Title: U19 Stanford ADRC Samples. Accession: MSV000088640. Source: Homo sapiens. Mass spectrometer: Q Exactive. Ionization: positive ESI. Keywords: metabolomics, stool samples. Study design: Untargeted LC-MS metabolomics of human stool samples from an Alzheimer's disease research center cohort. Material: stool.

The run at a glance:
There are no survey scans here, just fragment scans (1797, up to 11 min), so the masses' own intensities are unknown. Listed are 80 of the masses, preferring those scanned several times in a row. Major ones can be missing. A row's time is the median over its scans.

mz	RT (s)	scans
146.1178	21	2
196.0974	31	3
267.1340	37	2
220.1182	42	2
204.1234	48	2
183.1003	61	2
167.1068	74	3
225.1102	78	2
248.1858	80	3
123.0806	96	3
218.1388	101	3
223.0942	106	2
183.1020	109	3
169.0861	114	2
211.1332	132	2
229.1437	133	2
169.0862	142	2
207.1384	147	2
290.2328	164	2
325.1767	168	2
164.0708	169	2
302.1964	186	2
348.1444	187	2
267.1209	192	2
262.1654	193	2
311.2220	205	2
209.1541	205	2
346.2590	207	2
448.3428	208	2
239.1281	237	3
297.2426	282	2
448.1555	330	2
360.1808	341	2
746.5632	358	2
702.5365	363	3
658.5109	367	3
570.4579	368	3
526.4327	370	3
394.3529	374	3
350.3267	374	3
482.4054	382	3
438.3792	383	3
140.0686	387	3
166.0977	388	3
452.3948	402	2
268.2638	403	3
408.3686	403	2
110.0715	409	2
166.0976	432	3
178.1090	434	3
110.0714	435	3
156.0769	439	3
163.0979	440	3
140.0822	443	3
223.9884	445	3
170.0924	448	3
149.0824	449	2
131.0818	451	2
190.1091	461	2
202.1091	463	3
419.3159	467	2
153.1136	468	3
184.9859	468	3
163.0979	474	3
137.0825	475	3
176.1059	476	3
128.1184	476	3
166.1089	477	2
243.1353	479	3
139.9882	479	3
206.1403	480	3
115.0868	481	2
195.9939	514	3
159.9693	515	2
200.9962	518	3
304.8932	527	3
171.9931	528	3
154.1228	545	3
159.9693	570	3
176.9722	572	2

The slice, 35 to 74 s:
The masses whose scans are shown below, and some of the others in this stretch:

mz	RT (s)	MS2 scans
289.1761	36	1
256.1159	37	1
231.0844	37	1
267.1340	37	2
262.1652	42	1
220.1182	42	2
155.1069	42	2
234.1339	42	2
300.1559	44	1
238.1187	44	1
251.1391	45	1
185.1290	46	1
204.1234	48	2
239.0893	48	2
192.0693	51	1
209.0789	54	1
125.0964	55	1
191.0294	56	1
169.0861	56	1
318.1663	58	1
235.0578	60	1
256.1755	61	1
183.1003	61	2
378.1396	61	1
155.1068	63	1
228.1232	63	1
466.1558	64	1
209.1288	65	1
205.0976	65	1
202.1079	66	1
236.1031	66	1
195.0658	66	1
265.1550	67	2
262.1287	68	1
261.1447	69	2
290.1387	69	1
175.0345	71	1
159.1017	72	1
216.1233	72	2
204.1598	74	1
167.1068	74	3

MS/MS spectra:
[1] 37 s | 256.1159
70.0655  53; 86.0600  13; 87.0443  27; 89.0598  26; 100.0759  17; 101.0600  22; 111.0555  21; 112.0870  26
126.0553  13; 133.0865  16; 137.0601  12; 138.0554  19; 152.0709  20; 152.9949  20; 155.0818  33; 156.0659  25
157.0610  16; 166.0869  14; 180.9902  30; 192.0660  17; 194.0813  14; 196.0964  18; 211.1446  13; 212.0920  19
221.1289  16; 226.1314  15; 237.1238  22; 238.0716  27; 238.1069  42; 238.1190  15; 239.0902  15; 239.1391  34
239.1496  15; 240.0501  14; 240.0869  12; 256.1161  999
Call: Mass differences fit NH3 to 239.0902. Composition C10H19NNaO5+; not identified further. This ion alone may not settle the call.

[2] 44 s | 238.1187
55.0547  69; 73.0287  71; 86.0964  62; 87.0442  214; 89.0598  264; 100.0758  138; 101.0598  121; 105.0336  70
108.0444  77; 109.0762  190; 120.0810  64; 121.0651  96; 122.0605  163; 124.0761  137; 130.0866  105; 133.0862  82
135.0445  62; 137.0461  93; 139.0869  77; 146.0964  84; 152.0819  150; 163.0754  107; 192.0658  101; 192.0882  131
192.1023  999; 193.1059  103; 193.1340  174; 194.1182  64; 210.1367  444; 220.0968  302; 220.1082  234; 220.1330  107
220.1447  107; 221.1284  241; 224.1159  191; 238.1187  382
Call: Mass differences fit H2O to 220.1082, C5H7NO3 to 109.0762. Assigned product ions: 220.1082 C11H14N3O2+, 122.0605 C7H8NO+, 109.0762 C6H9N2+, 87.0442 C4H7O2+. Best ion formula, uncertain: C11H16N3O3+.

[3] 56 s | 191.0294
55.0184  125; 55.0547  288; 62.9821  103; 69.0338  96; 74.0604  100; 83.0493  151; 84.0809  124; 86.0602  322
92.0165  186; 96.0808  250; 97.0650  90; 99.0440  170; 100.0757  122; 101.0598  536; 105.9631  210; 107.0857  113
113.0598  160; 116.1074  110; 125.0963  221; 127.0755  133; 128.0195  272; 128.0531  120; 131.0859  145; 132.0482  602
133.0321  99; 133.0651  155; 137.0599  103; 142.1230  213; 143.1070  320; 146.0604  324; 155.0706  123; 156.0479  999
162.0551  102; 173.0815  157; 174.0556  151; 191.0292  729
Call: No confident formula. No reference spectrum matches.

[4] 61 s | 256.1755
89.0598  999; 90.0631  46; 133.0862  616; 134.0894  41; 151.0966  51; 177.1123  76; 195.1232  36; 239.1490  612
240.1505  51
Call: Assigned ions: 239.1490 C10H23O6+, 177.1123 C8H17O4+, 133.0862 C6H13O3+, 89.0598 C4H9O2+. [M+NH4]+ of C10H22O6: pentaethylene glycol, OCCOCCOCCOCCOCCO. (p = 0.91). Class: Organooxygen compounds.
Possible structures for C10H22O6 [M+NH4]+ (probability): pentaethylene glycol, OCCOCCOCCOCCOCCO, p=91% | other, p=9%

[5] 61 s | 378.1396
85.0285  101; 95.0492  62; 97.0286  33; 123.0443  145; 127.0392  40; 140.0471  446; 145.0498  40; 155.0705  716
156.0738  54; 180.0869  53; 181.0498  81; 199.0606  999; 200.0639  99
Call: Assigned product ions: 199.0606 C9H11O5+, 155.0705 C8H11O3+, 123.0443 C7H7O2+, 85.0285 C4H5O2+. Glucosyringic acid, COc1cc(C(=O)O)cc(OC)c1OC1OC(CO)C(O)C(O)C1O or a close isomer (C15H20O10, [M+NH4]+). (p = 0.94).
Possible structures for C15H20O10 [M+NH4]+ (probability): Glucosyringic acid, COc1cc(C(=O)O)cc(OC)c1OC1OC(CO)C(O)C(O)C1O, p=40% | Benzoic acid + 1O, 2MeO, O-Hex, COc1cc(C(=O)OC2OC(CO)C(O)C(O)C2O)cc(OC)c1O, p=12% | other, p=48%

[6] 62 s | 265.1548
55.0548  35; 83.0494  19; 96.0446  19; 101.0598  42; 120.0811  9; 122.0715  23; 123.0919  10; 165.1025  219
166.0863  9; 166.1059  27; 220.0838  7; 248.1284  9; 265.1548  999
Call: Composition C14H21N2O3+; not identified further. (p = 0.99)

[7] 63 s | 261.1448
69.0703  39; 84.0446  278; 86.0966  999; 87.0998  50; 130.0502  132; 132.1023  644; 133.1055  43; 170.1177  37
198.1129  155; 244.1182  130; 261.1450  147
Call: [M+H]+, C11H20N2O5, C(=O)(O)C(CC(C)C)NC(=O)CCC(N)C(=O)O, gamma-Glutamylleucine [level 2] Stereochemistry is not determined. (Organic acids and derivatives > Carboxylic acids and derivatives)

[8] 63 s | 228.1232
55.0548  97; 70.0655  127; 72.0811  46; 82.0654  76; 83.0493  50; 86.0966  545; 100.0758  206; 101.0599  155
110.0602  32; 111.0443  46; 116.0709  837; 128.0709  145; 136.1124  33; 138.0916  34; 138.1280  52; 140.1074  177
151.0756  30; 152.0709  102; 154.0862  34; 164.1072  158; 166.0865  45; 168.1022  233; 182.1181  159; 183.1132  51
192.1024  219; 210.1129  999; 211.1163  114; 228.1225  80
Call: Composition C11H18NO4+; not identified further. (p = 1.00)

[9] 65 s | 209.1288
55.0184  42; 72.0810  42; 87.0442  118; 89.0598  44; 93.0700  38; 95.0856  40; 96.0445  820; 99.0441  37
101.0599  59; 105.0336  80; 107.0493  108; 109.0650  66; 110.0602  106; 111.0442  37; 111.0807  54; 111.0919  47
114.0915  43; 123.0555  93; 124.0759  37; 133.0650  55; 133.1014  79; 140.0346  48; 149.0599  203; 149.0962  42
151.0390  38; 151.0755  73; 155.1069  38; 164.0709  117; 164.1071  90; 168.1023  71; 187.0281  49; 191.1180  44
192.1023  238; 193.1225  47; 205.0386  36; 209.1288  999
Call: Peaks explained: 192.1023 C11H14NO2+, 96.0445 C5H6NO+. Best ion formula, uncertain: C11H17N2O2+. (p = 0.79)

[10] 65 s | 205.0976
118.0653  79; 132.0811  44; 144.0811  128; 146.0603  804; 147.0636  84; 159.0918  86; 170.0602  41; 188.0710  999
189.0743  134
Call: Level 2: Tryptophan | C11H12N2O2 | [M+H]+ | NC(Cc1c[nH]c2ccccc12)C(=O)O Could also be O=C(O)CNCc1c[nH]c2ccccc12. (Organoheterocyclic compounds > Indoles and derivatives)

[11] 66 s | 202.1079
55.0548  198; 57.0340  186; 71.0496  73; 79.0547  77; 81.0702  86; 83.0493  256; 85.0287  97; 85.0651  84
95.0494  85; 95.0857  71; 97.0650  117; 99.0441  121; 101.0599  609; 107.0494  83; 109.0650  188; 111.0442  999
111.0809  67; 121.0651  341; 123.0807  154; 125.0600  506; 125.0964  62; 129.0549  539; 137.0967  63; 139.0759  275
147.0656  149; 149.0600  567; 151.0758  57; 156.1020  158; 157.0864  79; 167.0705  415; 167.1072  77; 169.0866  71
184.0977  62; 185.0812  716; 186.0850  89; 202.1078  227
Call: Composition C9H16NO4+; not identified further. (p = 0.99)

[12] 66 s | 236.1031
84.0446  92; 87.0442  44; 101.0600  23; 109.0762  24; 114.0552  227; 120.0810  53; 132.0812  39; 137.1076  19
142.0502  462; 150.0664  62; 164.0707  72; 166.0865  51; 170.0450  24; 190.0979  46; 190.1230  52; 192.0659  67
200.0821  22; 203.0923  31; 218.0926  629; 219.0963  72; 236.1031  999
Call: Peaks explained: 218.0926 C11H12N3O2+, 142.0502 C6H8NO3+, 114.0552 C5H8NO2+, 84.0446 C4H6NO+. C11H14N3O3+; most likely C11H13N3O3 as [M+H]+. No structure assigned. (p = 0.74).
Possible structures for C11H13N3O3 [M+H]+ (probability): 4-[(2-oxo-1,3-dihydrobenzimidazol-5-yl)amino]butanoic acid, O=C(O)CCCNc1ccc2[nH]c(=O)[nH]c2c1, p=17% | other, p=83%

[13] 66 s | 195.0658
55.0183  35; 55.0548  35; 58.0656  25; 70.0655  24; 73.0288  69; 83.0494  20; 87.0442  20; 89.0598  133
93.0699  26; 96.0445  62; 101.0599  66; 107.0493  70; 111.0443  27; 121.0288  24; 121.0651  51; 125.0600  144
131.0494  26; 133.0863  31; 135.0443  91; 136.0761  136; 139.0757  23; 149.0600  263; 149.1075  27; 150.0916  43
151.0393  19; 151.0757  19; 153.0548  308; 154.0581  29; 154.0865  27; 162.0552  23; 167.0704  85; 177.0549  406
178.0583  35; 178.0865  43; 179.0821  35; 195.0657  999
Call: C10H11O4+; most likely C10H10O4 as [M+H]+. No structure assigned. (p = 0.97)

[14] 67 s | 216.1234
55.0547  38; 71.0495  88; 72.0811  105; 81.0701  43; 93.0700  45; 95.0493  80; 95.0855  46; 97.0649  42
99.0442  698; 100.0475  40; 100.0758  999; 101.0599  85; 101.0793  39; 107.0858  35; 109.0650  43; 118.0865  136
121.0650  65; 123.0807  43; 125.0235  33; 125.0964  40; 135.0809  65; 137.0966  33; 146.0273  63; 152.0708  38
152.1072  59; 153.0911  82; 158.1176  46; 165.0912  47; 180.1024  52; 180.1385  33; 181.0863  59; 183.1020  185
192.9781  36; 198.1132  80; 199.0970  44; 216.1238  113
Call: Composition C10H18NO4+; not identified further. (p = 1.00)

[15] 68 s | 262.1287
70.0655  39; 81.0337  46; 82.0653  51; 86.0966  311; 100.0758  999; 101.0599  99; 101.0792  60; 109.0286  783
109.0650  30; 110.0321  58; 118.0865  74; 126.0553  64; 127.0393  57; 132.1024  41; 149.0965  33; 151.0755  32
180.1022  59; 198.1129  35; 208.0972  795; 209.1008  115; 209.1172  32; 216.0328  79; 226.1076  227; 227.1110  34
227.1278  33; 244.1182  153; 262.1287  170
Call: Fragments: 208.0972 C11H14NO3+, 100.0758 C5H10NO+. C11H20NO6+; most likely C11H19NO6 as [M+H]+. No structure assigned. (p = 0.96).
Possible structures for C11H19NO6 [M+H]+ (probability): CC(O)(CC(=O)O)CC(=O)NCCCCC(=O)O (in silico), p=14% | other, p=86%

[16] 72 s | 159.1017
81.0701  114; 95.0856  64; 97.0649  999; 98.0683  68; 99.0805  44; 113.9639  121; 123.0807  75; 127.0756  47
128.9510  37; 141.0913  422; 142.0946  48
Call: C8H15O3+; most likely C8H14O3 as [M+H]+. No structure assigned. (p = 0.95)

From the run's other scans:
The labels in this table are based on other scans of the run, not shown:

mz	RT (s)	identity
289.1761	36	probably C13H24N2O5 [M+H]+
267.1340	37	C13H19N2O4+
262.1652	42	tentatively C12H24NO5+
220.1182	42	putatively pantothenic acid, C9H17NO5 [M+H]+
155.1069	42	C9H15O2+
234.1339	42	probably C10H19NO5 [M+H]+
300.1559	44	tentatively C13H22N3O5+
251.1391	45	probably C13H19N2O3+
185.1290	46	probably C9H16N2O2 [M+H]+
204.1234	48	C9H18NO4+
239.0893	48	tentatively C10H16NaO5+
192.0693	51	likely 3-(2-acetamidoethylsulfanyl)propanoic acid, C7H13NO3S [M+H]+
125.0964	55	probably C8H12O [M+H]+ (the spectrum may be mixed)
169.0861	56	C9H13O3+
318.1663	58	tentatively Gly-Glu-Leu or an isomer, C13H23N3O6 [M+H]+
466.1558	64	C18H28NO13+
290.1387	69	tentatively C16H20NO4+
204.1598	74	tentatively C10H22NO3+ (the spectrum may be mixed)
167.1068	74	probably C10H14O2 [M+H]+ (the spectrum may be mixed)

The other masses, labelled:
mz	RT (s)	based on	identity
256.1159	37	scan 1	probably C10H19NNaO5+
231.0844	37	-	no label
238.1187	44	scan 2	tentatively C11H16N3O3+
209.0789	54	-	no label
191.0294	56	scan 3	no label
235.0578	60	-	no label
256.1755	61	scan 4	pentaethylene glycol, C10H22O6 [M+NH4]+, usually a lab contaminant
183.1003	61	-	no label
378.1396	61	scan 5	Glucosyringic acid or an isomer, C15H20O10 [M+NH4]+
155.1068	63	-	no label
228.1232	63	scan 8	C11H18NO4+
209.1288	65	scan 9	tentatively C11H17N2O2+
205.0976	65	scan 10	putatively Tryptophan or an isomer, C11H12N2O2 [M+H]+
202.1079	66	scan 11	C9H16NO4+
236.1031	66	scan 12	probably C11H13N3O3 [M+H]+
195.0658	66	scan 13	probably C10H10O4 [M+H]+
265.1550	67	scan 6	C14H21N2O3+
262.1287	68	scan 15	probably C11H19NO6 [M+H]+
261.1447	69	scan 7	putatively gamma-Glutamylleucine or an isomer, C11H20N2O5 [M+H]+
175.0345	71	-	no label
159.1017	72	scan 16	probably C8H14O3 [M+H]+
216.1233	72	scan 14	C10H18NO4+